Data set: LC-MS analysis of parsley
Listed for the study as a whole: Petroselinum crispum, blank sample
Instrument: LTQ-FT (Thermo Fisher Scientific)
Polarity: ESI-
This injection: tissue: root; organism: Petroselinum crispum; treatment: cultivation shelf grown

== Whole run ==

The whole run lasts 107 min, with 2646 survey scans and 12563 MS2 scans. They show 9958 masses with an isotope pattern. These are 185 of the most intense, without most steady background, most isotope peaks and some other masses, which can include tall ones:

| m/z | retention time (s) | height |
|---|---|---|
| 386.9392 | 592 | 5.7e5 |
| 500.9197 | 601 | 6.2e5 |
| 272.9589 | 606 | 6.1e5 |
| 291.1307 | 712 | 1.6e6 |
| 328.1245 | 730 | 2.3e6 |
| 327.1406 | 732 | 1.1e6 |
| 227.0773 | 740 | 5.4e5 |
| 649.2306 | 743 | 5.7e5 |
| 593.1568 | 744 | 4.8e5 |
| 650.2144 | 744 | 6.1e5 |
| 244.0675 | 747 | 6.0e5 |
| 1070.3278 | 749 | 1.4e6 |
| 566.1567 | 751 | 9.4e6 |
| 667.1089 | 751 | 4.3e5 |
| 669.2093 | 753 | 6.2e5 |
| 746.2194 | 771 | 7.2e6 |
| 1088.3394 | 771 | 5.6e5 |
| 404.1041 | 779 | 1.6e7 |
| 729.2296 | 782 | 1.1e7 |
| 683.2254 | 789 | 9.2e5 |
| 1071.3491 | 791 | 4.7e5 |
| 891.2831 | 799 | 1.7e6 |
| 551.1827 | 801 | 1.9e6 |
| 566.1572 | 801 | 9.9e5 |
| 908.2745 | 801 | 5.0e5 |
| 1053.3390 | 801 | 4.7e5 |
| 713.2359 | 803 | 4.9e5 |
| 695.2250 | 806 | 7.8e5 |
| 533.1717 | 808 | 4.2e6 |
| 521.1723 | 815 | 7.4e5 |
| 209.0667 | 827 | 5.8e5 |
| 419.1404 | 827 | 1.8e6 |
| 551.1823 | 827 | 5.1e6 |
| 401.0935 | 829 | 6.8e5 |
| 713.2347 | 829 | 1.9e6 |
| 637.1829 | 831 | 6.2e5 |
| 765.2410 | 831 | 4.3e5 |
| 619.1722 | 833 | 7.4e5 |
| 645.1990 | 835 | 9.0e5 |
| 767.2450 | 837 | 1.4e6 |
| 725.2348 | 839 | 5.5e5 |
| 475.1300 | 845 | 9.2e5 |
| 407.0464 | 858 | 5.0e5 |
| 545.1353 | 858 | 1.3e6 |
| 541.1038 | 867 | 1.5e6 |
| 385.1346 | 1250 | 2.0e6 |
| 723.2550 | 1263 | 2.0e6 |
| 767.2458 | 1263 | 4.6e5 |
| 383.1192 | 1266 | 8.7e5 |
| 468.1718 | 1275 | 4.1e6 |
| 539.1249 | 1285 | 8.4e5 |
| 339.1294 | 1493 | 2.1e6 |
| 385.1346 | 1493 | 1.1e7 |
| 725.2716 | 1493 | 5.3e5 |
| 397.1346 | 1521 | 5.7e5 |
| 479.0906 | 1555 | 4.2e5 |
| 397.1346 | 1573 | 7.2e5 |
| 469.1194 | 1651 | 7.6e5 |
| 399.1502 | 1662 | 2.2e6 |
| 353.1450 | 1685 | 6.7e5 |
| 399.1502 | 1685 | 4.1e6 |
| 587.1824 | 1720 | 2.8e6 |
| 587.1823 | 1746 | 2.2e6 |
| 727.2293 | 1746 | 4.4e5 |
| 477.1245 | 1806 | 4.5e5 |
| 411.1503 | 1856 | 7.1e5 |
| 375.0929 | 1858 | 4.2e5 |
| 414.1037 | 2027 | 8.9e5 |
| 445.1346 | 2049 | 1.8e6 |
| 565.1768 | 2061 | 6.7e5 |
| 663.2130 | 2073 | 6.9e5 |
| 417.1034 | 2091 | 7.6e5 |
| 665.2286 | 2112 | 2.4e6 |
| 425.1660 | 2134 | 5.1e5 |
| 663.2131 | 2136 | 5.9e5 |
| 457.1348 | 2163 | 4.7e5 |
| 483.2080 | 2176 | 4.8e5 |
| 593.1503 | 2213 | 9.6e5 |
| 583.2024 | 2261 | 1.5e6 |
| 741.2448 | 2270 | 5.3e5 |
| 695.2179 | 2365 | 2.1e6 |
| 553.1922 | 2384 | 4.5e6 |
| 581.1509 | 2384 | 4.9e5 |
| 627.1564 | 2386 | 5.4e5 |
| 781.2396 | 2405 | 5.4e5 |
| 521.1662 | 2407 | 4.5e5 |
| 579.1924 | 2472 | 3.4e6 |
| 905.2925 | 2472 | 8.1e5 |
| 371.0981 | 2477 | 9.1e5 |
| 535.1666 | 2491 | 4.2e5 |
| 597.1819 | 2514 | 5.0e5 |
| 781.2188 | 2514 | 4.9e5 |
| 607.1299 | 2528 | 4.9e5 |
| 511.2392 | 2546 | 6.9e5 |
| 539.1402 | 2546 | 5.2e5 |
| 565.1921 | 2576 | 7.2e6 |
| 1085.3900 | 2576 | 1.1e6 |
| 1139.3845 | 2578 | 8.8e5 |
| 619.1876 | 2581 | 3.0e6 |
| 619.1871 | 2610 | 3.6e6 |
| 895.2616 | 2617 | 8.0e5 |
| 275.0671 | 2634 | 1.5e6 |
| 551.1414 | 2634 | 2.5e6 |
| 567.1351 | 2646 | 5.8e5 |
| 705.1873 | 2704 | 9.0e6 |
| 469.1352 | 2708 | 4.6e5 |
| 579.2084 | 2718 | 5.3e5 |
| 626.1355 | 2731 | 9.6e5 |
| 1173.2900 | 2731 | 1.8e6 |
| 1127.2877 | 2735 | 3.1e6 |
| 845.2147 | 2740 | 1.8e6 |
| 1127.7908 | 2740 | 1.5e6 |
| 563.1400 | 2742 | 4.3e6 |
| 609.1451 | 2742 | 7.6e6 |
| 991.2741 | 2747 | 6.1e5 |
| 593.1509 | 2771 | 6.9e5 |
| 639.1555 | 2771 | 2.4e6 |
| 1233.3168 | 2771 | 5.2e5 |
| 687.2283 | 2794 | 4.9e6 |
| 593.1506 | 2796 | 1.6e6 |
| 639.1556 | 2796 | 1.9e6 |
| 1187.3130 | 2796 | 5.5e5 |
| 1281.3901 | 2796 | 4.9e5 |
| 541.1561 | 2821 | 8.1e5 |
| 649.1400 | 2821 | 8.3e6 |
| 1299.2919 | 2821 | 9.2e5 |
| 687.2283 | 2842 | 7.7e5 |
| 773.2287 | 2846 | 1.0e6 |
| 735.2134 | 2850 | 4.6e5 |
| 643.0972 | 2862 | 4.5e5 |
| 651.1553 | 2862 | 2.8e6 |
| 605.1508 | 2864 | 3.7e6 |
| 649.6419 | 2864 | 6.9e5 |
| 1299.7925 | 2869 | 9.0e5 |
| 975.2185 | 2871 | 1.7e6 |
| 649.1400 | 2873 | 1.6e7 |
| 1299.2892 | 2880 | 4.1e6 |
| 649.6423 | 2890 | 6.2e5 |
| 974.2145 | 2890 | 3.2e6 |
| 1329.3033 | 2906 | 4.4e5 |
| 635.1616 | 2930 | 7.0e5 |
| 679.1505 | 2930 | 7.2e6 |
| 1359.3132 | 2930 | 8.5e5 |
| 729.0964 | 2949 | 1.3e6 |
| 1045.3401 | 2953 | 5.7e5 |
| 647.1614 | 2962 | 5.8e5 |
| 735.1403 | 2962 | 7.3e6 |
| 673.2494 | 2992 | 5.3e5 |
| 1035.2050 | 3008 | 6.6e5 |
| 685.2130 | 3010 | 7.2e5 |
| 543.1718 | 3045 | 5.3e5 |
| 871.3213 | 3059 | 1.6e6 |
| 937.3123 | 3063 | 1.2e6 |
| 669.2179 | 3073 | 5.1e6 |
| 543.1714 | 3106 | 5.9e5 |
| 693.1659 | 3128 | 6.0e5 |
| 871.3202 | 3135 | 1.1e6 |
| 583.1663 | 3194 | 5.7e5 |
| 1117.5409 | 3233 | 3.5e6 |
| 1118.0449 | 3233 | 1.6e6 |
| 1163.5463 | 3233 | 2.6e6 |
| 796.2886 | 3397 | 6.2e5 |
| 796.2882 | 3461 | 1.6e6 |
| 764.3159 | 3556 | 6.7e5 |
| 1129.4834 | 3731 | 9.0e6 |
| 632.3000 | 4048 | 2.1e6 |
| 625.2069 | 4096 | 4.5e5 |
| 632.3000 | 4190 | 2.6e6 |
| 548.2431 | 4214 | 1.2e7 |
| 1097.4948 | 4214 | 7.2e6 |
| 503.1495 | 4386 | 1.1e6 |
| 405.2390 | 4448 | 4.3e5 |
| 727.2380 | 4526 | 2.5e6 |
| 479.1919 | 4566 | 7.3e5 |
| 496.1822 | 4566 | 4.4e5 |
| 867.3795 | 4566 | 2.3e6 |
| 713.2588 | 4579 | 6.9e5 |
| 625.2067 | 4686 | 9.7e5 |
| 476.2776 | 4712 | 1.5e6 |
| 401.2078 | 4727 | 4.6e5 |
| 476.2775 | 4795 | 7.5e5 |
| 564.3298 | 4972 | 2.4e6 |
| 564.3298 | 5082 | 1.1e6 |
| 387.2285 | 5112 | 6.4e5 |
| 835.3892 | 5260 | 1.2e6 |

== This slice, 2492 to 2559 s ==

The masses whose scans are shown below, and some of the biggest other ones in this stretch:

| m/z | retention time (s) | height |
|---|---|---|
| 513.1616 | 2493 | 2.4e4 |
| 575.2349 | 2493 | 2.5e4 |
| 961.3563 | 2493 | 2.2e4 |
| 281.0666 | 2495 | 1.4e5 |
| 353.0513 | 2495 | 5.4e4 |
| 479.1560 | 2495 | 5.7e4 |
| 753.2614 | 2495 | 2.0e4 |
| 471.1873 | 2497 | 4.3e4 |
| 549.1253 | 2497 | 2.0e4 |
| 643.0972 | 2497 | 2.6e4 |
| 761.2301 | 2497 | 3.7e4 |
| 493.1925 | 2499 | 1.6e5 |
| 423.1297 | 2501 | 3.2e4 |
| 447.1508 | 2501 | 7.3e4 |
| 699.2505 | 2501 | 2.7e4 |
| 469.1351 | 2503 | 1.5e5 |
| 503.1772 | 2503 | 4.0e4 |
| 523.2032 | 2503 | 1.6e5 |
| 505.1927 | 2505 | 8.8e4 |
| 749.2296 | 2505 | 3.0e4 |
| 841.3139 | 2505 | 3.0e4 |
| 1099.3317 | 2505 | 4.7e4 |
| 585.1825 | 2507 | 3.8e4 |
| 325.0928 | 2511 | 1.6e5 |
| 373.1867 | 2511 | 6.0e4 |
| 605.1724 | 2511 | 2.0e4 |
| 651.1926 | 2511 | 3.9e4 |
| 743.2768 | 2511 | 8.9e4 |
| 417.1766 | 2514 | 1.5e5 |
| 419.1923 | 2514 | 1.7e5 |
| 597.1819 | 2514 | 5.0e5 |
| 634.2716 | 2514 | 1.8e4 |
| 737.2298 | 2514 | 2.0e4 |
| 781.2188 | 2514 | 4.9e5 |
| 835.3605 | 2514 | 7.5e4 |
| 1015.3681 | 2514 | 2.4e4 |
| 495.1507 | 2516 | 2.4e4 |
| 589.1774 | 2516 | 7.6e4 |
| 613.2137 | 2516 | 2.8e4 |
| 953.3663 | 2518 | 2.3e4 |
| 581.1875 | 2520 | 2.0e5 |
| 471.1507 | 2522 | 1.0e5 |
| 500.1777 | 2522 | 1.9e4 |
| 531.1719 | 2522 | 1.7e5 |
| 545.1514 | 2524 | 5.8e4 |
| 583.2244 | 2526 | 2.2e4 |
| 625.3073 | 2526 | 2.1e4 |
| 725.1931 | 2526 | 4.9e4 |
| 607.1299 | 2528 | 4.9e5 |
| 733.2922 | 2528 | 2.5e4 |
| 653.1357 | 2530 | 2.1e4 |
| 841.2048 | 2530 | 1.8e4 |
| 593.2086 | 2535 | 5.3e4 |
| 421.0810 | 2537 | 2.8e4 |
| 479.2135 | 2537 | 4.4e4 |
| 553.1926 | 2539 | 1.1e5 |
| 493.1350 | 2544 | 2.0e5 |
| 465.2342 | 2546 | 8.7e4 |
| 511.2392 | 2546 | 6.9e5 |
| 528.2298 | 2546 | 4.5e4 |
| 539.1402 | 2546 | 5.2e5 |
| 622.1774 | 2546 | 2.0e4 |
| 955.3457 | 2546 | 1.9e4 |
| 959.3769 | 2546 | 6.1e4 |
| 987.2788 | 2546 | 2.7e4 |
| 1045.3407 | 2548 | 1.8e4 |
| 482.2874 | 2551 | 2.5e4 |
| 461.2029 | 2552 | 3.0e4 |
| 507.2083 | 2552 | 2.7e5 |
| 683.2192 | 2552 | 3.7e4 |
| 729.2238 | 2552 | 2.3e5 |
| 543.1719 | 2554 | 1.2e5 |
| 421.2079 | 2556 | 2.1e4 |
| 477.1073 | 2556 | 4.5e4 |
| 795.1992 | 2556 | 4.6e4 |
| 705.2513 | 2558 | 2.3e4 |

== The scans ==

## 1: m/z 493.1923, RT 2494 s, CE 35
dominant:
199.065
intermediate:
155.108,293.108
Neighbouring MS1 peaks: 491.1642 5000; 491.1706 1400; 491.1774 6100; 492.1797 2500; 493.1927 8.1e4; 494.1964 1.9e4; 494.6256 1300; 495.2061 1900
No annotation.

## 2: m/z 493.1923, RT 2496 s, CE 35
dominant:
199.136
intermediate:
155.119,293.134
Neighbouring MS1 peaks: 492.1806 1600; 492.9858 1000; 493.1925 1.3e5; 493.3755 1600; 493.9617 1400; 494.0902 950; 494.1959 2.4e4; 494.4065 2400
Tentative formulas, best first: C34H25N2O2- 0.55. If right, neutral C34H26N2O2, [M-H]-.

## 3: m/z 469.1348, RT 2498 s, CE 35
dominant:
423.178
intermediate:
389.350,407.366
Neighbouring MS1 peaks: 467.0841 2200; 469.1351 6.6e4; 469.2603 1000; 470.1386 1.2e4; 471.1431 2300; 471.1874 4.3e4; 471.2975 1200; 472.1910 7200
Tentative composition C21H25O12-. A better scan would help confirm this. Much of the strong signal is not assigned to this ion.

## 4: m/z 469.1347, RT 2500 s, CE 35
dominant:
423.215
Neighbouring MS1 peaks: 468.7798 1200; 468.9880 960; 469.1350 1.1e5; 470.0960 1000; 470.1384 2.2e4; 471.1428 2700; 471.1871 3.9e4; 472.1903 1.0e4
Tentative composition C21H25O12-. A better scan would help confirm this. Much of the strong signal is not assigned to this ion.

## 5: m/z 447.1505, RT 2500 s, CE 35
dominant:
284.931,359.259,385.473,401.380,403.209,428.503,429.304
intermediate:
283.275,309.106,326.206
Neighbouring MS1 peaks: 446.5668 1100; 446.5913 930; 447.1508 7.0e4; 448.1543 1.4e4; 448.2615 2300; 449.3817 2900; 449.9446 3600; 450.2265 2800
Tentative composition C19H27O12-. Much of the strong signal is not assigned to this ion.

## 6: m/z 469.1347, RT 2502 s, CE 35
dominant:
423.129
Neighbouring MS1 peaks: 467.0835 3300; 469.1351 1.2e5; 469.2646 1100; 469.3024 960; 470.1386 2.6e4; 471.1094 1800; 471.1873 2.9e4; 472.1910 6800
Tentative composition C21H25O12-.
Peaks:
- 423.129 C20H23O10- (loss of CH2O2)

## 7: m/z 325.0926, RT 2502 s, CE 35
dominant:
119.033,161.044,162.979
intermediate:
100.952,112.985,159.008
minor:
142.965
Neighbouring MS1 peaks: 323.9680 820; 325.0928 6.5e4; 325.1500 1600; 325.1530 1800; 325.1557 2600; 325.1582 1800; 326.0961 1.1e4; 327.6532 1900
Tentative composition C15H17O8-. Much of the strong signal is not assigned to this ion.

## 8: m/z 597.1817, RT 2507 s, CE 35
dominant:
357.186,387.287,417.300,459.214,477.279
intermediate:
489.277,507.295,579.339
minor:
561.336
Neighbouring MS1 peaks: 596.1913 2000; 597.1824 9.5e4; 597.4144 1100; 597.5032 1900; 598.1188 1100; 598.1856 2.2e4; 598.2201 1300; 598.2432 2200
The ion is C27H33O15-. A better scan would help confirm this. Much of the strong signal is not assigned to this ion.

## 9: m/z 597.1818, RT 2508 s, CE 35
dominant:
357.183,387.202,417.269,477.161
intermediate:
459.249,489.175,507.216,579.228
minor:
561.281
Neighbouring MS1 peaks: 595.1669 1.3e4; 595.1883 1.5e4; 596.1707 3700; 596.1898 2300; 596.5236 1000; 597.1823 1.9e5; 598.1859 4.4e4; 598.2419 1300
The ion is C27H33O15-. A better scan would help confirm this.

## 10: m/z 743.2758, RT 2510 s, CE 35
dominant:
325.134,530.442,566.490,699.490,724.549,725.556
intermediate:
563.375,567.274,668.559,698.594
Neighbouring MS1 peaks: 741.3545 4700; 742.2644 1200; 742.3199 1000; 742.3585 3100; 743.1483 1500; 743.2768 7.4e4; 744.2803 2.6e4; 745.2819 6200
Tentative composition C34H47O18-. Much of the strong signal is not assigned to this ion.

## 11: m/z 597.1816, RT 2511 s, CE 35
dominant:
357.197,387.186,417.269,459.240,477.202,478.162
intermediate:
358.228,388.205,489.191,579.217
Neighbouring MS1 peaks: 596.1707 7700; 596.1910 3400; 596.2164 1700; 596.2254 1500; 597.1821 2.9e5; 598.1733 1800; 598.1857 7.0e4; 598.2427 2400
The ion is C27H33O15-. A better scan would help confirm this.

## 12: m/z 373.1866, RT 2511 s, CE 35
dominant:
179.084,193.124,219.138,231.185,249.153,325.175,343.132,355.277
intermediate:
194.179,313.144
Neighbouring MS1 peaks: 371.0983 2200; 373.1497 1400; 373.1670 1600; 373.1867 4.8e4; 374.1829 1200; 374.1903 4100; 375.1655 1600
Tentative composition C18H29O8-.

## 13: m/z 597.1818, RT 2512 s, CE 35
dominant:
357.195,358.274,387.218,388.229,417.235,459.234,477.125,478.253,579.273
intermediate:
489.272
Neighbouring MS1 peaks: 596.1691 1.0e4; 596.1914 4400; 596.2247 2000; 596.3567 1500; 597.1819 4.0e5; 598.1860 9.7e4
The ion is C27H33O15-. A better scan would help confirm this.

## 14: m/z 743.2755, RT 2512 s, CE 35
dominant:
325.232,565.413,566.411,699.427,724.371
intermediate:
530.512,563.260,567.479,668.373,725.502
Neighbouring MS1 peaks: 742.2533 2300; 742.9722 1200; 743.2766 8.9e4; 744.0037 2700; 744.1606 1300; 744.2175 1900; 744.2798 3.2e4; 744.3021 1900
Tentative composition C34H47O18-. A better scan would help confirm this. Much of the strong signal is not assigned to this ion.

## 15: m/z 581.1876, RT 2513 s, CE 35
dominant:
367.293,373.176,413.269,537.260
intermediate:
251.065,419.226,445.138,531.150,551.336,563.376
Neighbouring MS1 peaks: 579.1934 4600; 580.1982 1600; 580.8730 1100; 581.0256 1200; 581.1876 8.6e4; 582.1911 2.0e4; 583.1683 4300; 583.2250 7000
Tentative composition C27H33O14-. A better scan would help confirm this. Much of the strong signal is not assigned to this ion.

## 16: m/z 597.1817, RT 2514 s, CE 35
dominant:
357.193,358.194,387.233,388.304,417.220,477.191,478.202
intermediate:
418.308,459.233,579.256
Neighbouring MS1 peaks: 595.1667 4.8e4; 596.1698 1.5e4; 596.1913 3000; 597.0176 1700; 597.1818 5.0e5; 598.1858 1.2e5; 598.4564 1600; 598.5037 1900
The ion is C27H33O15-. A better scan would help confirm this. Much of the strong signal is not assigned to this ion.

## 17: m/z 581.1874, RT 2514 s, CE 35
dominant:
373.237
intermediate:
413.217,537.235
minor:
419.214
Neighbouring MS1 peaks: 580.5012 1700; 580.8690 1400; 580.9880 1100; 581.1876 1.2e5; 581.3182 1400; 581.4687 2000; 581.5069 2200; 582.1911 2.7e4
Tentative composition C27H33O14-. A better scan would help confirm this.

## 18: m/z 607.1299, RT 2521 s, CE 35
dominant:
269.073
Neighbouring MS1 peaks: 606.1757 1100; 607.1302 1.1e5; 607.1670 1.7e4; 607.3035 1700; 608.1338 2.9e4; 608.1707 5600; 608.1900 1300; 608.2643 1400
Tentative composition C27H27O16-. A better scan would help confirm this. Much of the strong signal is not assigned to this ion.

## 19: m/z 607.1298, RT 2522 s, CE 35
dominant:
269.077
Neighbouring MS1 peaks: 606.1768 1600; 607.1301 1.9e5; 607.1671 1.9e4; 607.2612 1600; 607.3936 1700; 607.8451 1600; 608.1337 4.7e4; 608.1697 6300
Tentative composition C27H27O16-. A better scan would help confirm this. Much of the strong signal is not assigned to this ion.

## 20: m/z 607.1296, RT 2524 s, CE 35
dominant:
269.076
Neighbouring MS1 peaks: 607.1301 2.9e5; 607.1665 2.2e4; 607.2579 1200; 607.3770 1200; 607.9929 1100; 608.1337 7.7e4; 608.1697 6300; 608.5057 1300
Tentative composition C27H27O16-. A better scan would help confirm this. Much of the strong signal is not assigned to this ion.

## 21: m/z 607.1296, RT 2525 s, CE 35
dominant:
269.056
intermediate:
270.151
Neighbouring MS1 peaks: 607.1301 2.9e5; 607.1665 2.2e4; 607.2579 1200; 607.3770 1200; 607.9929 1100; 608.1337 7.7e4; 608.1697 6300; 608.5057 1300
Tentative composition C27H27O16-. A better scan would help confirm this. Much of the strong signal is not assigned to this ion.

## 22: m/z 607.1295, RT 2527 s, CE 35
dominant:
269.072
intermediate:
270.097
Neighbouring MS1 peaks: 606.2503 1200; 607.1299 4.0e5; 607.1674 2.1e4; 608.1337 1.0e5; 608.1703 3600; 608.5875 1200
Tentative composition C27H27O16-. A better scan would help confirm this. Much of the strong signal is not assigned to this ion.

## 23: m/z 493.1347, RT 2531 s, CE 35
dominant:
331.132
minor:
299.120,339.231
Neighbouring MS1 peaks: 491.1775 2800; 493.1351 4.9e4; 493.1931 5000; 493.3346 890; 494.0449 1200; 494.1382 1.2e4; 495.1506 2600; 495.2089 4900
Tentative composition C23H25O12-. Another ion of the same compound would help confirm this.

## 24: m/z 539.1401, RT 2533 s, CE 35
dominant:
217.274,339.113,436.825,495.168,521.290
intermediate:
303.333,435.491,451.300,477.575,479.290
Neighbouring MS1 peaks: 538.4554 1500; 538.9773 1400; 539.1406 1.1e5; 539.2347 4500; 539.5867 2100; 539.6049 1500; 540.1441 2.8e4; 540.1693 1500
Elutes with scan 23, and together they fit one molecule, C23H26O12, as [M-H]- there and [M+HCOO]- here. That would make the ion C24H27O14-.

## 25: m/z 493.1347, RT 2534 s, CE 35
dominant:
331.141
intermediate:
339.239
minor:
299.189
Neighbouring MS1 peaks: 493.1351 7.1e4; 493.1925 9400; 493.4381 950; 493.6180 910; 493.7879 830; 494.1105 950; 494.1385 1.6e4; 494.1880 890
Tentative composition C23H25O12-. Another ion of the same compound would help confirm this.

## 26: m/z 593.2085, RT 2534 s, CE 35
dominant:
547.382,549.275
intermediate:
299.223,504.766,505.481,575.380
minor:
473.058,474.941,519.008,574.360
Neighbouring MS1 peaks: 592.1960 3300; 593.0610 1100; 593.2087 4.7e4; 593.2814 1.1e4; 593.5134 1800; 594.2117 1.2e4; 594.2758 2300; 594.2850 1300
Tentative composition C25H37O16-. Much of the strong signal is not assigned to this ion.

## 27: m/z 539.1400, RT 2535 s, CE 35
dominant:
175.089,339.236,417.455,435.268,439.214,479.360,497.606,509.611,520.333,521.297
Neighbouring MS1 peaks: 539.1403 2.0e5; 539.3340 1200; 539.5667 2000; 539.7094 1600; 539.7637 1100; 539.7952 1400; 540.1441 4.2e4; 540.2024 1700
Appears at about the same time as scan 23, and together they fit one molecule, C23H26O12, as [M-H]- there and [M+HCOO]- here. That would make the ion C24H27O14-.

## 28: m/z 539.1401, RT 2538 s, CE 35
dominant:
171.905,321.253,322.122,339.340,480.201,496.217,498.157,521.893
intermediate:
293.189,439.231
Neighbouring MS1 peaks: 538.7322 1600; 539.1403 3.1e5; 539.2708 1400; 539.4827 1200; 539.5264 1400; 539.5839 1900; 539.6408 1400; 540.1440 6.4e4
Appears at about the same time as scan 23, and together they fit one molecule, C23H26O12, as [M-H]- there and [M+HCOO]- here. So this ion is probably C24H27O14-.

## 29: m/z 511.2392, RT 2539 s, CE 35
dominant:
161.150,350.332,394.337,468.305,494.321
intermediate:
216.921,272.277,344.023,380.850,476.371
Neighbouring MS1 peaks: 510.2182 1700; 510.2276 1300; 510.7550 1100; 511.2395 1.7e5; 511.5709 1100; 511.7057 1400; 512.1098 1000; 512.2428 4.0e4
The ion is C22H39O13-. A better scan would help confirm this. Much of the strong signal is not assigned to this ion.

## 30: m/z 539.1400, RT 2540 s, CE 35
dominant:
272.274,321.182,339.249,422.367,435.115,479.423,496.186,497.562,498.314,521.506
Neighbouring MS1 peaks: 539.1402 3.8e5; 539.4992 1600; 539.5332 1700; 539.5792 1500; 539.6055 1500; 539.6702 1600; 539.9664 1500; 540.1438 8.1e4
Appears at about the same time as scan 23, and the two masses fit one molecule, C23H26O12, as [M-H]- there and [M+HCOO]- here. That would make the ion C24H27O14-.

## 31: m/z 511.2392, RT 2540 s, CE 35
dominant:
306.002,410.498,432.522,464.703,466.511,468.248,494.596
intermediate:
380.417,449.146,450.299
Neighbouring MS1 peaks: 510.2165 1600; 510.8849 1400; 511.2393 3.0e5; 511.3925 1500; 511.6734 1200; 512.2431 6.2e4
The ion is C22H39O13-. A better scan would help confirm this. Much of the strong signal is not assigned to this ion.

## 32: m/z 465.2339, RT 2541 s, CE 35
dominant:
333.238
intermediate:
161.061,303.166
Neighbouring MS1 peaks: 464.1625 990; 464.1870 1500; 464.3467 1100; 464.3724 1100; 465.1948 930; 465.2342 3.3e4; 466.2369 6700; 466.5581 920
Comes out with scan 29, and the two masses fit one molecule, C21H38O11, as [M+HCOO]- there and [M-H]- here. So this ion is probably C21H37O11-.

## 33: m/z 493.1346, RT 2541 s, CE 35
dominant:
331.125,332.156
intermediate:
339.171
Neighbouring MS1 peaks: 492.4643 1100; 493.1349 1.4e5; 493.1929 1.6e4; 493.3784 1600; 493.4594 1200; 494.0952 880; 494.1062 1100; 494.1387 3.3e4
Tentative composition C23H25O12-. Another ion of the same compound would help confirm this.

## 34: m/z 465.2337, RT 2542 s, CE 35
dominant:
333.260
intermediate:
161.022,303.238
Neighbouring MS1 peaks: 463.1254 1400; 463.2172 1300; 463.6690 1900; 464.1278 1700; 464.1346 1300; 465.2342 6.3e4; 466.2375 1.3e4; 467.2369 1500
Elutes with scan 29, and the two masses fit one molecule, C21H38O11, as [M+HCOO]- there and [M-H]- here. The ion is then C21H37O11-.

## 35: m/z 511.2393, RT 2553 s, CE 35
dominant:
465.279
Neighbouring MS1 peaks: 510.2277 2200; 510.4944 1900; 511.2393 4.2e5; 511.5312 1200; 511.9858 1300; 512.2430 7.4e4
Tentative composition C22H39O13-. A better scan would help confirm this. Much of the strong signal is not assigned to this ion.

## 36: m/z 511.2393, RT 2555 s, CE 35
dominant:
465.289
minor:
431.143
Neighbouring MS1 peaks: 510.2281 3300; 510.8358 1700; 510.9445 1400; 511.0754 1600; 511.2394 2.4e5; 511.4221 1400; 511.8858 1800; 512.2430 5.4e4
Tentative composition C22H39O13-. A better scan would help confirm this. Much of the strong signal is not assigned to this ion.

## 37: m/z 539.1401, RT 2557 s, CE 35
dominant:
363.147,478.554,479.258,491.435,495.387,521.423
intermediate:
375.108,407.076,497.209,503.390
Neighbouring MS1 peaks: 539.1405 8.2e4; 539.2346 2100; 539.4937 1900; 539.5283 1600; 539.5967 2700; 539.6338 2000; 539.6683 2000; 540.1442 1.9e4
This mass peaks at the same time as that of scan 23, and together they fit one molecule, C23H26O12, as [M-H]- there and [M+HCOO]- here. That would make the ion C24H27O14-.

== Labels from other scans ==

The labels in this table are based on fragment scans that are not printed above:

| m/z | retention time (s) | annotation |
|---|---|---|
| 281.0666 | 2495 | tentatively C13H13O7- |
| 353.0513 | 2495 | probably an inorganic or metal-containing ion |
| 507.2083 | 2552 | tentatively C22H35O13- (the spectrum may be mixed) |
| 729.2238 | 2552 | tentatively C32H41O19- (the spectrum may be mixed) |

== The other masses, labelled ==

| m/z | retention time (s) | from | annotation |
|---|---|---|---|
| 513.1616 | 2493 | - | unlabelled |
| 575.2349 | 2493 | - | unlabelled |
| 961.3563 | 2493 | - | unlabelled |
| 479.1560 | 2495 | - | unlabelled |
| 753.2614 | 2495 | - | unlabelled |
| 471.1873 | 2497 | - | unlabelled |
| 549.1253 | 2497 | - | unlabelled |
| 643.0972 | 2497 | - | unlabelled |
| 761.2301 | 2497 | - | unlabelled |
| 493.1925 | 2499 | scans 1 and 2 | unlabelled |
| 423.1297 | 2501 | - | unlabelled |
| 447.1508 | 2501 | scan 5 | tentatively C19H27O12- (the spectrum may be mixed) |
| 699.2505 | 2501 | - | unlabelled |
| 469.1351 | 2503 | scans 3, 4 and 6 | tentatively C21H25O12- (the spectrum may be mixed) |
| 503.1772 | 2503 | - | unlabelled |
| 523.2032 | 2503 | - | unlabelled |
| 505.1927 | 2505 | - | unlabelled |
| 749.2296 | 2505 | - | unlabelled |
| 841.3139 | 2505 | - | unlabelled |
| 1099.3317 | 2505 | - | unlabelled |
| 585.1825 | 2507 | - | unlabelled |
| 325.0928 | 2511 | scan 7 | tentatively C15H17O8- (the spectrum may be mixed) |
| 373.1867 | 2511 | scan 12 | tentatively C18H29O8- |
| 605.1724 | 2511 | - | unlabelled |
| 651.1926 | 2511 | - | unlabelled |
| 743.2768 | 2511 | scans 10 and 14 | tentatively C34H47O18- (the spectrum may be mixed) |
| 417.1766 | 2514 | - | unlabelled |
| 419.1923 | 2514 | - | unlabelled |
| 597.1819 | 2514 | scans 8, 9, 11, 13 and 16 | probably C27H33O15- (the spectrum may be mixed) |
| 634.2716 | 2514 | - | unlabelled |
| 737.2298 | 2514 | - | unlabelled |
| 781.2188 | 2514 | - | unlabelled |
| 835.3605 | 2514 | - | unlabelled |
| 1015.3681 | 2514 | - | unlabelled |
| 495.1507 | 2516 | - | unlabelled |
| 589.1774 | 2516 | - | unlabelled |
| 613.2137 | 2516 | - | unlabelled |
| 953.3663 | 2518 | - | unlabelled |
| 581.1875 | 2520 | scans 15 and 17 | tentatively C27H33O14- (the spectrum may be mixed) |
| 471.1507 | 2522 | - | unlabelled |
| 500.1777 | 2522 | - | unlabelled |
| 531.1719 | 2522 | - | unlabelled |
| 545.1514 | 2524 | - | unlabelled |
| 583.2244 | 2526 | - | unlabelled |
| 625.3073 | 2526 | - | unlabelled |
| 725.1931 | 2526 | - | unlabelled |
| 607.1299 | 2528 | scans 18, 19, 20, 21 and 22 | tentatively C27H27O16- (the spectrum may be mixed) |
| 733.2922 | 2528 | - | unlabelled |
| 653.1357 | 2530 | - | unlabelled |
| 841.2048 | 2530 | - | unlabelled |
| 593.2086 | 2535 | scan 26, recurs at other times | tentatively C25H37O16- (the spectrum may be mixed) (perhaps background, or a peak's tail) |
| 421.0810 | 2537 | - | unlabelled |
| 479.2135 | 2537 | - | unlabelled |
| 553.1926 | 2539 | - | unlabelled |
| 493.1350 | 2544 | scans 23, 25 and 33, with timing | probably [M-H]- of the molecule that gives 539.1402 (tentatively C23H26O12) |
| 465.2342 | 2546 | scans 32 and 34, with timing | probably [M-H]- of the molecule that gives 511.2392 (C21H38O11) |
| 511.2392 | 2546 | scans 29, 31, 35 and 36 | probably C22H39O13- (the spectrum may be mixed), which with 465.2342 and 528.2298 fits [M+HCOO]- of C21H38O11 |
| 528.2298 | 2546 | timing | probably [M+NO3]- of the molecule that gives 511.2392 (C21H38O11) |
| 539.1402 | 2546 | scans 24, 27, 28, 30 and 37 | tentatively C24H27O14- (the spectrum may be mixed), which with 493.1350 and 987.2788 fits [M+HCOO]- of C23H26O12 |
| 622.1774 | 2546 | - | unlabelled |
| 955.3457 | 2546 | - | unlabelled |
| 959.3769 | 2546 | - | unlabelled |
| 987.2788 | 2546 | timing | probably [2M-H]- of the molecule that gives 539.1402 (tentatively C23H26O12) |
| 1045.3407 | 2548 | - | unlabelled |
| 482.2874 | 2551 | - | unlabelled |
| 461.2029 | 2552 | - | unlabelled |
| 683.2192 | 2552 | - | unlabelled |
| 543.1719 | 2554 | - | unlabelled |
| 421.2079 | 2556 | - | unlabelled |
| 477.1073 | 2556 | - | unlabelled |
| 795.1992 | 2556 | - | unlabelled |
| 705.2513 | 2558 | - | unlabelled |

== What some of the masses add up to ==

- At 2546 s, 3 masses probably come from one molecule, C21H38O11: 511.2392 [M+HCOO]-, 465.2342 [M-H]- and 528.2298 [M+NO3]-.
- At 2546 s, 3 masses probably come from one molecule, C23H26O12: 539.1402 [M+HCOO]-, 493.1350 [M-H]- and 987.2788 [2M-H]-.